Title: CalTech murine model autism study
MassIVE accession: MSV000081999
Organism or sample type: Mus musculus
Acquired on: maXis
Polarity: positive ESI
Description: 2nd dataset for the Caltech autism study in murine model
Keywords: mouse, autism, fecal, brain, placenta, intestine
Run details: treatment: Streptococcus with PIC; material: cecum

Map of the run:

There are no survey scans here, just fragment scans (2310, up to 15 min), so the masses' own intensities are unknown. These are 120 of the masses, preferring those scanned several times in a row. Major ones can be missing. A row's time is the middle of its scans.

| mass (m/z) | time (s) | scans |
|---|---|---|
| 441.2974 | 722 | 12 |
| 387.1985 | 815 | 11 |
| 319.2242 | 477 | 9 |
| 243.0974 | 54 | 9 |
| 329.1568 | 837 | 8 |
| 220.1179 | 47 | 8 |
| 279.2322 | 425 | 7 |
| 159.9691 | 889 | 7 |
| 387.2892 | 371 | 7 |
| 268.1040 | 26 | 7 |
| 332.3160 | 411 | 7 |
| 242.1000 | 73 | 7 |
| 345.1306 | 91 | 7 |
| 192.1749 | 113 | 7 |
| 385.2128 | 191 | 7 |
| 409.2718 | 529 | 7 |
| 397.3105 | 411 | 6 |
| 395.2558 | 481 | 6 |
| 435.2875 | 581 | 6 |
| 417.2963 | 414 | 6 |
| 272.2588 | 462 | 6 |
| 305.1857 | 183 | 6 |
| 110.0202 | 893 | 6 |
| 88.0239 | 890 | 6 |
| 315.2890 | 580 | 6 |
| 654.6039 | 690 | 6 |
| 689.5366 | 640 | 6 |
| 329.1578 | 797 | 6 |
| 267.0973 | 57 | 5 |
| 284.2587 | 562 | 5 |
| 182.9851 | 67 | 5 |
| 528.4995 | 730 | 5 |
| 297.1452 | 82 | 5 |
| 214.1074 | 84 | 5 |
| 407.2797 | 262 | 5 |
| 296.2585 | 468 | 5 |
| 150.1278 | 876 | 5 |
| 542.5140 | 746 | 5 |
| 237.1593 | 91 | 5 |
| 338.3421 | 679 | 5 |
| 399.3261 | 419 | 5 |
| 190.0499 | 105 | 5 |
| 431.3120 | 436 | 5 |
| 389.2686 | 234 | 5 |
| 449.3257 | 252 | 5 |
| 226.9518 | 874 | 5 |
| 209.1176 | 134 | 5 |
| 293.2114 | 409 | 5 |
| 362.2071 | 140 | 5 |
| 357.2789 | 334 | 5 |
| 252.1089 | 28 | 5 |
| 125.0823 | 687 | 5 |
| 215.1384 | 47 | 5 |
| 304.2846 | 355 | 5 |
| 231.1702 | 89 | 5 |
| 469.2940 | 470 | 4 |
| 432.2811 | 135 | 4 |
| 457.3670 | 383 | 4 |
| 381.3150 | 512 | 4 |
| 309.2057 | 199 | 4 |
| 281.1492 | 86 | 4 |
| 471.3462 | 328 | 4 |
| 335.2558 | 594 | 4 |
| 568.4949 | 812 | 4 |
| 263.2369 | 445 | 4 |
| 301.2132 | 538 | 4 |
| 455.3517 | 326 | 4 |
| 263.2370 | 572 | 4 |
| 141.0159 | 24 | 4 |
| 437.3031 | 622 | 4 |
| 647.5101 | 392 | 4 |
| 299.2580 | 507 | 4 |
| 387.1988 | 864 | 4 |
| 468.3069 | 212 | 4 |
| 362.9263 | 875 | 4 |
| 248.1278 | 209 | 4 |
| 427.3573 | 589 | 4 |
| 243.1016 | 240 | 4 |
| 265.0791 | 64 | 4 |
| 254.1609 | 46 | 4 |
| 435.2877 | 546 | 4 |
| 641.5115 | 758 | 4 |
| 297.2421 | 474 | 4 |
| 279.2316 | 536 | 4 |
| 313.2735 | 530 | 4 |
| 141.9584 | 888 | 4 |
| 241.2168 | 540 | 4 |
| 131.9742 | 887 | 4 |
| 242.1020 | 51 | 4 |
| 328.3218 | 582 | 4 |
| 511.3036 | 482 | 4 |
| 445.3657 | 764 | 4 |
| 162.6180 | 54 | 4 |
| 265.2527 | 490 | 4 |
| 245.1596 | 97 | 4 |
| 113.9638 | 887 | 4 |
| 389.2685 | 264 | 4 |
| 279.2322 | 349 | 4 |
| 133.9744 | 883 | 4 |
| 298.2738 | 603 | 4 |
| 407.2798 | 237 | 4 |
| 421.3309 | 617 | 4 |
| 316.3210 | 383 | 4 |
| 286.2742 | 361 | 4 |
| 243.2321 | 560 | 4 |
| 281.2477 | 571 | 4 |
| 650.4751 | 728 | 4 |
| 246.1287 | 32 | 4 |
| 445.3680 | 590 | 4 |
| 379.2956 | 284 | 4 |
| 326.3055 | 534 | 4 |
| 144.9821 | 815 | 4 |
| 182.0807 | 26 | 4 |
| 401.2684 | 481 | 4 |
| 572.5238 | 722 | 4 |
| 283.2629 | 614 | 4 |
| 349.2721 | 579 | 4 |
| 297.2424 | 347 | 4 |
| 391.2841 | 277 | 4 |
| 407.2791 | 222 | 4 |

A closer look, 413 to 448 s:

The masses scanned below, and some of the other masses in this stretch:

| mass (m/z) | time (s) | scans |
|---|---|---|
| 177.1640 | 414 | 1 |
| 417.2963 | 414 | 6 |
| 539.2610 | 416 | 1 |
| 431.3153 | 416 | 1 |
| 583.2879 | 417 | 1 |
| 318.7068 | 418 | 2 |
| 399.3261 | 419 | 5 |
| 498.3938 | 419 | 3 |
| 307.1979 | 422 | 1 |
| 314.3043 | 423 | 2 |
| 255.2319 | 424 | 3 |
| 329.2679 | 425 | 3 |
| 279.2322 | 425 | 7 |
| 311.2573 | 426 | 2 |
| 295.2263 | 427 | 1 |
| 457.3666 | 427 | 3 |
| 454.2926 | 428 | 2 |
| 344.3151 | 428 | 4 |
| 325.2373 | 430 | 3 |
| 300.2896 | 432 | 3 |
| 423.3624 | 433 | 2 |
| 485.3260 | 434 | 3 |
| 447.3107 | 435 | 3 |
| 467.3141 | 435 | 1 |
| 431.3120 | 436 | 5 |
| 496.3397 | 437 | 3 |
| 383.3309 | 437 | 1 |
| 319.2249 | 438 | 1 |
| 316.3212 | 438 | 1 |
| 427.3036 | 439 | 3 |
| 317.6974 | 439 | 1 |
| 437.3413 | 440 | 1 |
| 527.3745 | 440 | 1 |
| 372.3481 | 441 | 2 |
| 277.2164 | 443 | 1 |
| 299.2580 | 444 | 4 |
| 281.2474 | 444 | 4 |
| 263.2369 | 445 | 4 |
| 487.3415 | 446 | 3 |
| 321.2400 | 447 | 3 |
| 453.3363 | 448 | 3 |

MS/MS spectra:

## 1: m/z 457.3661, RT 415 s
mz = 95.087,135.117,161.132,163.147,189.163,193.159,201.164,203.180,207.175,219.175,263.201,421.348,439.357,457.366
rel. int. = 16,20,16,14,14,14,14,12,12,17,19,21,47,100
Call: Ion formula C30H49O3+; adduct and structure open.
Assigned peaks:
457.366 = C30H49O3+ precursor
439.357 = C30H47O2+ (H2O lost)
421.348 = C30H45O+ (2 H2O lost)
263.201 = C17H27O2+
219.175 = C15H23O+
207.175 = C14H23O+
203.180 = C15H23+
201.164 = C15H21+
193.159 = C13H21O+
189.163 = C14H21+
163.147 = C12H19+
161.132 = C12H17+
135.117 = C10H15+
95.087 = C7H11+

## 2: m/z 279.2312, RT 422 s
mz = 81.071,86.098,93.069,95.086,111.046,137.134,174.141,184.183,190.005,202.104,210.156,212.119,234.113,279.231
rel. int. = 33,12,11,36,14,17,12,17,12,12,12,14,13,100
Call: Small ions: 95.086 C7H11+, 86.098 C5H12N+, 81.071 C6H9+. Possible markers: 86.098 (leucine or isoleucine immonium).

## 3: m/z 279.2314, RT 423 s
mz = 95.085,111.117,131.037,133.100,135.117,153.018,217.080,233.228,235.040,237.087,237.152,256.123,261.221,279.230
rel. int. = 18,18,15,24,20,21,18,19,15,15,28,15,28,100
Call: Ion formula C18H31O2+; adduct and structure open. Some main peaks are unassigned, so the spectrum may be mixed.

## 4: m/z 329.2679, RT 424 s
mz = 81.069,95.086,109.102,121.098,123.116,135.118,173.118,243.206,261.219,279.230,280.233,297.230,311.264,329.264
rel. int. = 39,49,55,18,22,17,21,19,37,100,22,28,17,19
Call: Ion C19H37O4+, likely [M+H]+ of C19H36O4; structure open.
Assigned peaks:
279.230 = C18H31O2+
173.118 = C9H17O3+
135.118 = C10H15+
123.116 = C9H15+
109.102 = C8H13+
95.086 = C7H11+
81.069 = C6H9+

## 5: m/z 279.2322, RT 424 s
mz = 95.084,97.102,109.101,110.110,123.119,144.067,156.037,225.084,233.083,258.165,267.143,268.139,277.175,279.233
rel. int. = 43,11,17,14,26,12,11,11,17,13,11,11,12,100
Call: Best ion formula, uncertain: C18H31O2+. Some main peaks are unassigned, so the spectrum may be mixed.

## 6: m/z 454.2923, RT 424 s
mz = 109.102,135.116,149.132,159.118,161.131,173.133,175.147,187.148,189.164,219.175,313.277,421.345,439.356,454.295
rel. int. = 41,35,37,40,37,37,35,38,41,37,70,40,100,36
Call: Best ion formula, uncertain: C28H40NO4+. A better scan would help confirm this.
Assigned peaks:
454.295 = C28H40NO4+ precursor
219.175 = C15H23O+
189.164 = C14H21+
187.148 = C14H19+
175.147 = C13H19+
173.133 = C13H17+
161.131 = C12H17+
149.132 = C11H17+
135.116 = C10H15+
109.102 = C8H13+

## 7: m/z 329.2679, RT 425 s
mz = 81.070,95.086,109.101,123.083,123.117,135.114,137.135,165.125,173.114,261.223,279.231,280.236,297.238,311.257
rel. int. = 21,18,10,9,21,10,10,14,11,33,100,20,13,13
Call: Ion formula C19H37O4+; adduct and structure open.
Assigned peaks:
311.257 = C19H35O3+ (H2O lost)
279.231 = C18H31O2+
261.223 = C18H29O+
123.117 = C9H15+
109.101 = C8H13+
95.086 = C7H11+
81.070 = C6H9+

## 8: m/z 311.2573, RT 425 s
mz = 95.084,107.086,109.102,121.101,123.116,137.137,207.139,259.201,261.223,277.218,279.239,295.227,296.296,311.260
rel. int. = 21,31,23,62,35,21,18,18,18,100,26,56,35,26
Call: Elutes with scan 4, and together they fit one molecule, C19H36O4, as [M+H]+ there and [M+H-H2O]+ here. The ion is then C19H35O3+.
Ranked candidates for C19H34O3 [M+H]+:
0.10 S-Methoprene, COC(C)(C)CCCC(C)CC=CC(C)=CC(=O)OC(C)C
0.90 other
Assigned peaks:
311.260 = C19H35O3+ precursor
295.227 = C18H31O3+ (CH4 lost)
277.218 = C18H29O2+
261.223 = C18H29O+
123.116 = C9H15+
121.101 = C9H13+
109.102 = C8H13+
107.086 = C8H11+
95.084 = C7H11+

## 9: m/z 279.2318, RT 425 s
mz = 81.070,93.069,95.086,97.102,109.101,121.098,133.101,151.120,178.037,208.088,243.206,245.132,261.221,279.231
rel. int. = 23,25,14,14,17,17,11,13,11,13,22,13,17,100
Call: Ion formula C18H31O2+; adduct and structure open.

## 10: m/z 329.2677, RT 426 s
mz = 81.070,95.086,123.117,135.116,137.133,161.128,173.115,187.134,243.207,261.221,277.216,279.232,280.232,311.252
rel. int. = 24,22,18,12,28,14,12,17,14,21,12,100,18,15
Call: Ion formula C19H37O4+; adduct and structure open.
Assigned peaks:
279.232 = C18H31O2+
277.216 = C18H29O2+
261.221 = C18H29O+
187.134 = C10H19O3+
137.133 = C10H17+
135.116 = C10H15+
123.117 = C9H15+
95.086 = C7H11+
81.070 = C6H9+

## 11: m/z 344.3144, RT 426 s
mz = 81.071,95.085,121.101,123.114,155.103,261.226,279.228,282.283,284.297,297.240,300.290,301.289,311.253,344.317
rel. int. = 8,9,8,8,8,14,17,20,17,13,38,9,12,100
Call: Best ion formula, uncertain: C20H42NO3+.

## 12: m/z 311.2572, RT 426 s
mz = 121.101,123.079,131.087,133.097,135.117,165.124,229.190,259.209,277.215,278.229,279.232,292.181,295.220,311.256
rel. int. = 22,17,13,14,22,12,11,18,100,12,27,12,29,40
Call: Appears at about the same time as scan 4, and the two masses fit one molecule, C19H36O4, as [M+H]+ there and [M+H-H2O]+ here. So this ion is probably C19H35O3+.
Ranked candidates for C19H34O3 [M+H]+:
0.10 S-Methoprene, COC(C)(C)CCCC(C)CC=CC(C)=CC(=O)OC(C)C
0.04 methyl 11-methoxy-3,7,10,11-tetramethyltrideca-2,4-dienoate, CCC(C)(OC)C(C)CCC(C)CC=CC(C)=CC(=O)OC
0.03 3-oxo-2-pentylcyclopentane-1-octanoic acid methyl ester, CCCCCC1C(=O)CCC1CCCCCCCC(=O)OC
0.83 other
Assigned peaks:
311.256 = C19H35O3+ precursor
279.232 = C18H31O2+ (CH4O lost)
277.215 = C18H29O2+
135.117 = C10H15+
131.087 = C10H11+
121.101 = C9H13+

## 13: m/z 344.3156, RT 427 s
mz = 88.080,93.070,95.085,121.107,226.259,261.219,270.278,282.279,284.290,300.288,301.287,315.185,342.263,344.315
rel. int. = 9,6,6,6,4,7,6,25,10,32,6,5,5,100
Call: Ion formula C20H42NO3+; adduct and structure open.

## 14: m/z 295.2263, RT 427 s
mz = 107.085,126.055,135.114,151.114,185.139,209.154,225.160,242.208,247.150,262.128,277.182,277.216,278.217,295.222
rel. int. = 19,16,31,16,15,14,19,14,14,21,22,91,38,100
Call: Neutral losses: H2O to 277.216. Small ions: 107.085 C8H11+.

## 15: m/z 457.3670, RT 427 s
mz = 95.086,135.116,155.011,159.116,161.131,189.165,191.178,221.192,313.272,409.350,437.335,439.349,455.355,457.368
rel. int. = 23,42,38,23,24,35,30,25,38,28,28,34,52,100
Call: Ion C30H49O3+, likely [M+H]+ of C30H48O3; structure open.

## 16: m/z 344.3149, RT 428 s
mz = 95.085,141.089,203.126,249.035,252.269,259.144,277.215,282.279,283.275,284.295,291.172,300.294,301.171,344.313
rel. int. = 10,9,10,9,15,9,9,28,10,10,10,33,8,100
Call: Neutral losses: C2H4O2 to 284.295.

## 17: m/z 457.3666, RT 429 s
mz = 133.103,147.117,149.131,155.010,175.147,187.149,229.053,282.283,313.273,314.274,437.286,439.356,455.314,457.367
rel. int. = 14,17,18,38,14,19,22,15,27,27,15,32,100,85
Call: Ion formula C30H49O3+; adduct and structure open.

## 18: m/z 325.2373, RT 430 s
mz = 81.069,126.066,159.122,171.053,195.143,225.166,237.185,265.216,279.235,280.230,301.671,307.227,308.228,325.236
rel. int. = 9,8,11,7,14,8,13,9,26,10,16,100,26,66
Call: Ion C19H33O4+, likely [M+H]+ of C19H32O4; structure open.
Ranked candidates for C19H32O4 [M+H]+:
0.14 6-decyl-3-(1-hydroxybutylidene)oxane-2,4-dione, CCCCCCCCCCC1CC(=O)C(=C(O)CCC)C(=O)O1
0.13 3-(1-hydroxyundecylidene)-6-propyloxane-2,4-dione, CCCCCCCCCCC(O)=C1C(=O)CC(CCC)OC1=O
0.09 3-(1-hydroxypentylidene)-6-nonyloxane-2,4-dione, CCCCCCCCCC1CC(=O)C(=C(O)CCCC)C(=O)O1
0.64 other
Assigned peaks:
325.236 = C19H33O4+ precursor
307.227 = C19H31O3+ (H2O lost)
265.216 = C17H29O2+ (C2H4O2 lost)
237.185 = C15H25O2+ (C4H8O2 lost)

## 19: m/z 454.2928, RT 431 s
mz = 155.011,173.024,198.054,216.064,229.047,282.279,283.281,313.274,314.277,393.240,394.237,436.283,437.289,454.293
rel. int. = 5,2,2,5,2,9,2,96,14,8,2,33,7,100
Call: Fragments are those of a lysophosphatidylethanolamine. Mass fits LPE 16:0, C21H44NO7P, as [M+H]+. Branching and the place of the chain on the backbone are not determined.
Assigned peaks:
454.293 = C21H45NO7P+ precursor
436.283 = C21H43NO6P+ (H2O lost)
393.240 = C19H38O6P+ (C2H7NO lost)
313.274 = C19H37O3+
282.279 = C18H36NO+
155.011 = C3H8O5P+

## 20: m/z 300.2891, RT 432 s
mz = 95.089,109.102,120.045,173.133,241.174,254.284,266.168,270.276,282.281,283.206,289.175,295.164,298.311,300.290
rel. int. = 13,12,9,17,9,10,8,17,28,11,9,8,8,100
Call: Ion formula C18H38NO2+; adduct and structure open.

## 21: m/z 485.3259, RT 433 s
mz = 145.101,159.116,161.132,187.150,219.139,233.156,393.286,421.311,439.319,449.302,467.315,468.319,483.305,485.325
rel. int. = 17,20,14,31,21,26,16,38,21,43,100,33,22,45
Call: Ion C30H45O5+, likely [M+H]+ of C30H44O5; structure open.
Assigned peaks:
485.325 = C30H45O5+ precursor
467.315 = C30H43O4+ (H2O lost)
449.302 = C30H41O3+ (2 H2O lost)
439.319 = C29H43O3+ (CH2O2 lost)
421.311 = C29H41O2+ (CH2O2 + H2O lost)
219.139 = C14H19O2+
161.132 = C12H17+
145.101 = C11H13+

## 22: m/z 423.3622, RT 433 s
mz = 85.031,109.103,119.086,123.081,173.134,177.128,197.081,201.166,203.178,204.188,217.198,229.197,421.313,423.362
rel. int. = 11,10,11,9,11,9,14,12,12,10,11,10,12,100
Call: Best ion formula, uncertain: C30H47O+. A better scan would help confirm this.

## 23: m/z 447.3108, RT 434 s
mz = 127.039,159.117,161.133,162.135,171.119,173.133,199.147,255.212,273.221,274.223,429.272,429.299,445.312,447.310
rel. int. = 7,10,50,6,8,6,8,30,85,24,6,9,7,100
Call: Ion C27H43O5+, likely [M+H]+ of C27H42O5; structure open.
Assigned peaks:
447.310 = C27H43O5+ precursor
429.299 = C27H41O4+ (H2O lost)
273.221 = C19H29O+
255.212 = C19H27+
199.147 = C15H19+
173.133 = C13H17+
161.133 = C12H17+
159.117 = C12H15+
127.039 = C6H7O3+

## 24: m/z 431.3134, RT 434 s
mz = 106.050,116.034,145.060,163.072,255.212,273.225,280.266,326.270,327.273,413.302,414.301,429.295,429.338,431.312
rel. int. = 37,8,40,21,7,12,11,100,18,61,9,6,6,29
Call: Ion C22H43N2O6+, likely [M+H]+ of C22H42N2O6; structure open.
Ranked candidates for C22H42N2O6 [M+H]+:
0.46 N-3-hydroxy-13-methyl-hexadecanoyl glycyl-serine, CC(C)CCCCCCCCCCCC(O)CC(=O)NCC(=O)NC(CO)C(=O)O
0.04 CCCCCCCCCCCCCCC(O)CC(=O)NCC(=O)NC(CO)C(=O)O (in silico)
0.50 other
Assigned peaks:
431.312 = C22H43N2O6+ precursor
413.302 = C22H41N2O5+ (H2O lost)
326.270 = C19H36NO3+
255.212 = C19H27+
163.072 = C5H11N2O4+
145.060 = C5H9N2O3+
116.034 = C4H6NO3+
106.050 = C3H8NO3+

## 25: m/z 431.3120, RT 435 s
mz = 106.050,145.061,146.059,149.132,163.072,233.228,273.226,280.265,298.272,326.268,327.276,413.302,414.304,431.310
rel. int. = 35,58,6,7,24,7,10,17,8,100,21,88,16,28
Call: Ion C22H43N2O6+, likely [M+H]+ of C22H42N2O6; structure open.
Ranked candidates for C22H42N2O6 [M+H]+:
0.46 N-3-hydroxy-13-methyl-hexadecanoyl glycyl-serine, CC(C)CCCCCCCCCCCC(O)CC(=O)NCC(=O)NC(CO)C(=O)O
0.04 CCCCCCCCCCCCCCC(O)CC(=O)NCC(=O)NC(CO)C(=O)O (in silico)
0.50 other
Assigned peaks:
413.302 = C22H41N2O5+ (H2O lost)
326.268 = C19H36NO3+
298.272 = C18H36NO2+
280.265 = C18H34NO+
233.228 = C17H29+
163.072 = C5H11N2O4+
149.132 = C11H17+
145.061 = C5H9N2O3+
106.050 = C3H8NO3+

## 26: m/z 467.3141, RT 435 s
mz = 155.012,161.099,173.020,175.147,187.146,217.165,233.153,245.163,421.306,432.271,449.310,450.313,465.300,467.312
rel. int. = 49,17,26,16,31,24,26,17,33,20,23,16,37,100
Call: Ion formula C30H43O4+; adduct and structure open. This ion alone may not settle the call.

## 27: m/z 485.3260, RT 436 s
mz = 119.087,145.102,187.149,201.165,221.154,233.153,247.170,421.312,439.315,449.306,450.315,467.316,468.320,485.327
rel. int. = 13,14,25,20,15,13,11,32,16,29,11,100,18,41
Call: Ion formula C30H45O5+; adduct and structure open.
Assigned peaks:
467.316 = C30H43O4+ (H2O lost)
449.306 = C30H41O3+ (2 H2O lost)
421.312 = C29H41O2+ (CH2O2 + H2O lost)
247.170 = C16H23O2+
233.153 = C15H21O2+
221.154 = C14H21O2+
201.165 = C15H21+
187.149 = C14H19+
145.102 = C11H13+
119.087 = C9H11+

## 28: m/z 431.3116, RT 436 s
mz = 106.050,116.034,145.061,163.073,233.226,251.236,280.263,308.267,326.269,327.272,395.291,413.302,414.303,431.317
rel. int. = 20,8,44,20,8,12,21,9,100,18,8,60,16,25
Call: Ion C22H43N2O6+, likely [M+H]+ of C22H42N2O6; structure open.
Ranked candidates for C22H42N2O6 [M+H]+:
0.46 N-3-hydroxy-13-methyl-hexadecanoyl glycyl-serine, CC(C)CCCCCCCCCCCC(O)CC(=O)NCC(=O)NC(CO)C(=O)O
0.04 CCCCCCCCCCCCCCC(O)CC(=O)NCC(=O)NC(CO)C(=O)O (in silico)
0.50 other
Assigned peaks:
413.302 = C22H41N2O5+ (H2O lost)
395.291 = C22H39N2O4+ (2 H2O lost)
326.269 = C19H36NO3+
280.263 = C18H34NO+
251.236 = C17H31O+
233.226 = C17H29+
145.061 = C5H9N2O3+
116.034 = C4H6NO3+
106.050 = C3H8NO3+

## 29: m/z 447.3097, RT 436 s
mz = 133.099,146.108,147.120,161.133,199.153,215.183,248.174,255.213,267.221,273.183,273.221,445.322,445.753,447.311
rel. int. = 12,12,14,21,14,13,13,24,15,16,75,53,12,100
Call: Best ion formula, uncertain: C27H43O5+.

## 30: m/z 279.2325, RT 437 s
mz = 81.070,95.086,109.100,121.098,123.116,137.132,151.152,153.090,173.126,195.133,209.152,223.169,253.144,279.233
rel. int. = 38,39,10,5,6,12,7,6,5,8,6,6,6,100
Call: Ion formula C18H31O2+; adduct and structure open.
Assigned peaks:
279.233 = C18H31O2+ precursor
223.169 = C14H23O2+ (C4H8 lost)
209.152 = C13H21O2+ (C5H10 lost)
153.090 = C9H13O2+
137.132 = C10H17+
123.116 = C9H15+
95.086 = C7H11+
81.070 = C6H9+

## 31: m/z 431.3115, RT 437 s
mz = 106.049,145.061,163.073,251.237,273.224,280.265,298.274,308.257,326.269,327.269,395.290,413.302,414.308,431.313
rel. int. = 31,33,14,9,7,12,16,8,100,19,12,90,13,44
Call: Ion C22H43N2O6+, likely [M+H]+ of C22H42N2O6; structure open. Likely class: Carboxylic acids and derivatives.
Ranked candidates for C22H42N2O6 [M+H]+:
0.46 N-3-hydroxy-13-methyl-hexadecanoyl glycyl-serine, CC(C)CCCCCCCCCCCC(O)CC(=O)NCC(=O)NC(CO)C(=O)O
0.04 CCCCCCCCCCCCCCC(O)CC(=O)NCC(=O)NC(CO)C(=O)O (in silico)
0.50 other
Assigned peaks:
431.313 = C22H43N2O6+ precursor
413.302 = C22H41N2O5+ (H2O lost)
395.290 = C22H39N2O4+ (2 H2O lost)
326.269 = C19H36NO3+
308.257 = C19H34NO2+
298.274 = C18H36NO2+
280.265 = C18H34NO+
273.224 = C19H29O+
251.237 = C17H31O+
163.073 = C5H11N2O4+
145.061 = C5H9N2O3+
106.049 = C3H8NO3+

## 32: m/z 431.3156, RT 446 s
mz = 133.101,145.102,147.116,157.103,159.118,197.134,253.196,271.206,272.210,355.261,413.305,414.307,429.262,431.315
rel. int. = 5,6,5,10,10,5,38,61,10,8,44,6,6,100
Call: Ion formula C27H43O4+; adduct and structure open. Likely class: Steroids and steroid derivatives.
Assigned peaks:
431.315 = C27H43O4+ precursor
413.305 = C27H41O3+ (H2O lost)
355.261 = C24H35O2+ (C3H8O2 lost)
271.206 = C19H27O+
253.196 = C19H25+
197.134 = C15H17+
159.118 = C12H15+
157.103 = C12H13+
147.116 = C11H15+
145.102 = C11H13+
133.101 = C10H13+

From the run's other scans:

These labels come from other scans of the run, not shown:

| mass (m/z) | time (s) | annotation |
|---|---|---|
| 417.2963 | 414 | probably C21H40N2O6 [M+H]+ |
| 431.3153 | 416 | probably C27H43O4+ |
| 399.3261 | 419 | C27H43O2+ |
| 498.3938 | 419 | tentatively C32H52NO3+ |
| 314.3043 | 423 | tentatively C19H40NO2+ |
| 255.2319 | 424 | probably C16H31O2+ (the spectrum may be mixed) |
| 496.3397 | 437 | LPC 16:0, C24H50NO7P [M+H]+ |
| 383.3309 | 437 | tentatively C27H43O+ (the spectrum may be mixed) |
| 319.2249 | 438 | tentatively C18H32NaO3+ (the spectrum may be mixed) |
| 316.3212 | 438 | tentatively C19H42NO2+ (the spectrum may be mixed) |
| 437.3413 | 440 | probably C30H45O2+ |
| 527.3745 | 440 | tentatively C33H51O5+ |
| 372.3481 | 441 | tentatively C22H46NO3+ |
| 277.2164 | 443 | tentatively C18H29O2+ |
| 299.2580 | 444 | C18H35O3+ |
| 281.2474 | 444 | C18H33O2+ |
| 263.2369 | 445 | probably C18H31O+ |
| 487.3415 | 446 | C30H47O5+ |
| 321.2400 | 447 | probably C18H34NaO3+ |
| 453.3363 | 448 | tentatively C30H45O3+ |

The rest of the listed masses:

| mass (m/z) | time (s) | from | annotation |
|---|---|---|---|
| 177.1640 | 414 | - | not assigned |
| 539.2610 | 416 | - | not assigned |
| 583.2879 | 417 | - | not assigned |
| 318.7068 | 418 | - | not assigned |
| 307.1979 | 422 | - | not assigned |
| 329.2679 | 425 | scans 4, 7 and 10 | probably C19H36O4 [M+H]+ |
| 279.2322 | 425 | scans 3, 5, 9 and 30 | probably C18H31O2+ (the spectrum may be mixed) |
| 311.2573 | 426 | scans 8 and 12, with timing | probably [M+H-H2O]+ of the molecule that gives 329.2679 (C19H36O4) |
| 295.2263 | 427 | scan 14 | not assigned |
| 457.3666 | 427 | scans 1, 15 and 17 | probably C30H48O3 [M+H]+ |
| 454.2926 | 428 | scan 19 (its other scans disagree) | LPE 16:0, C21H44NO7P [M+H]+ |
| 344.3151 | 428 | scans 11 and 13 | tentatively C20H42NO3+ |
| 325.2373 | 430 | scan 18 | probably C19H32O4 [M+H]+ |
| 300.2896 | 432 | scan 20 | probably C18H38NO2+ |
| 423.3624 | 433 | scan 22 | tentatively C30H47O+ |
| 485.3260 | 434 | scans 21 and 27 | probably C30H44O5 [M+H]+ |
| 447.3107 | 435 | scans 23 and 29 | probably C27H42O5 [M+H]+ |
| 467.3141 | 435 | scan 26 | probably C30H43O4+ |
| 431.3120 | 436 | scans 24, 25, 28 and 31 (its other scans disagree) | probably C22H42N2O6 [M+H]+ |
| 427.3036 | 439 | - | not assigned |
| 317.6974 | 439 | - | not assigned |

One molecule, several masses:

- At 425 s, 2 masses probably come from one molecule, C19H36O4: 329.2679 [M+H]+ and 311.2573 [M+H-H2O]+.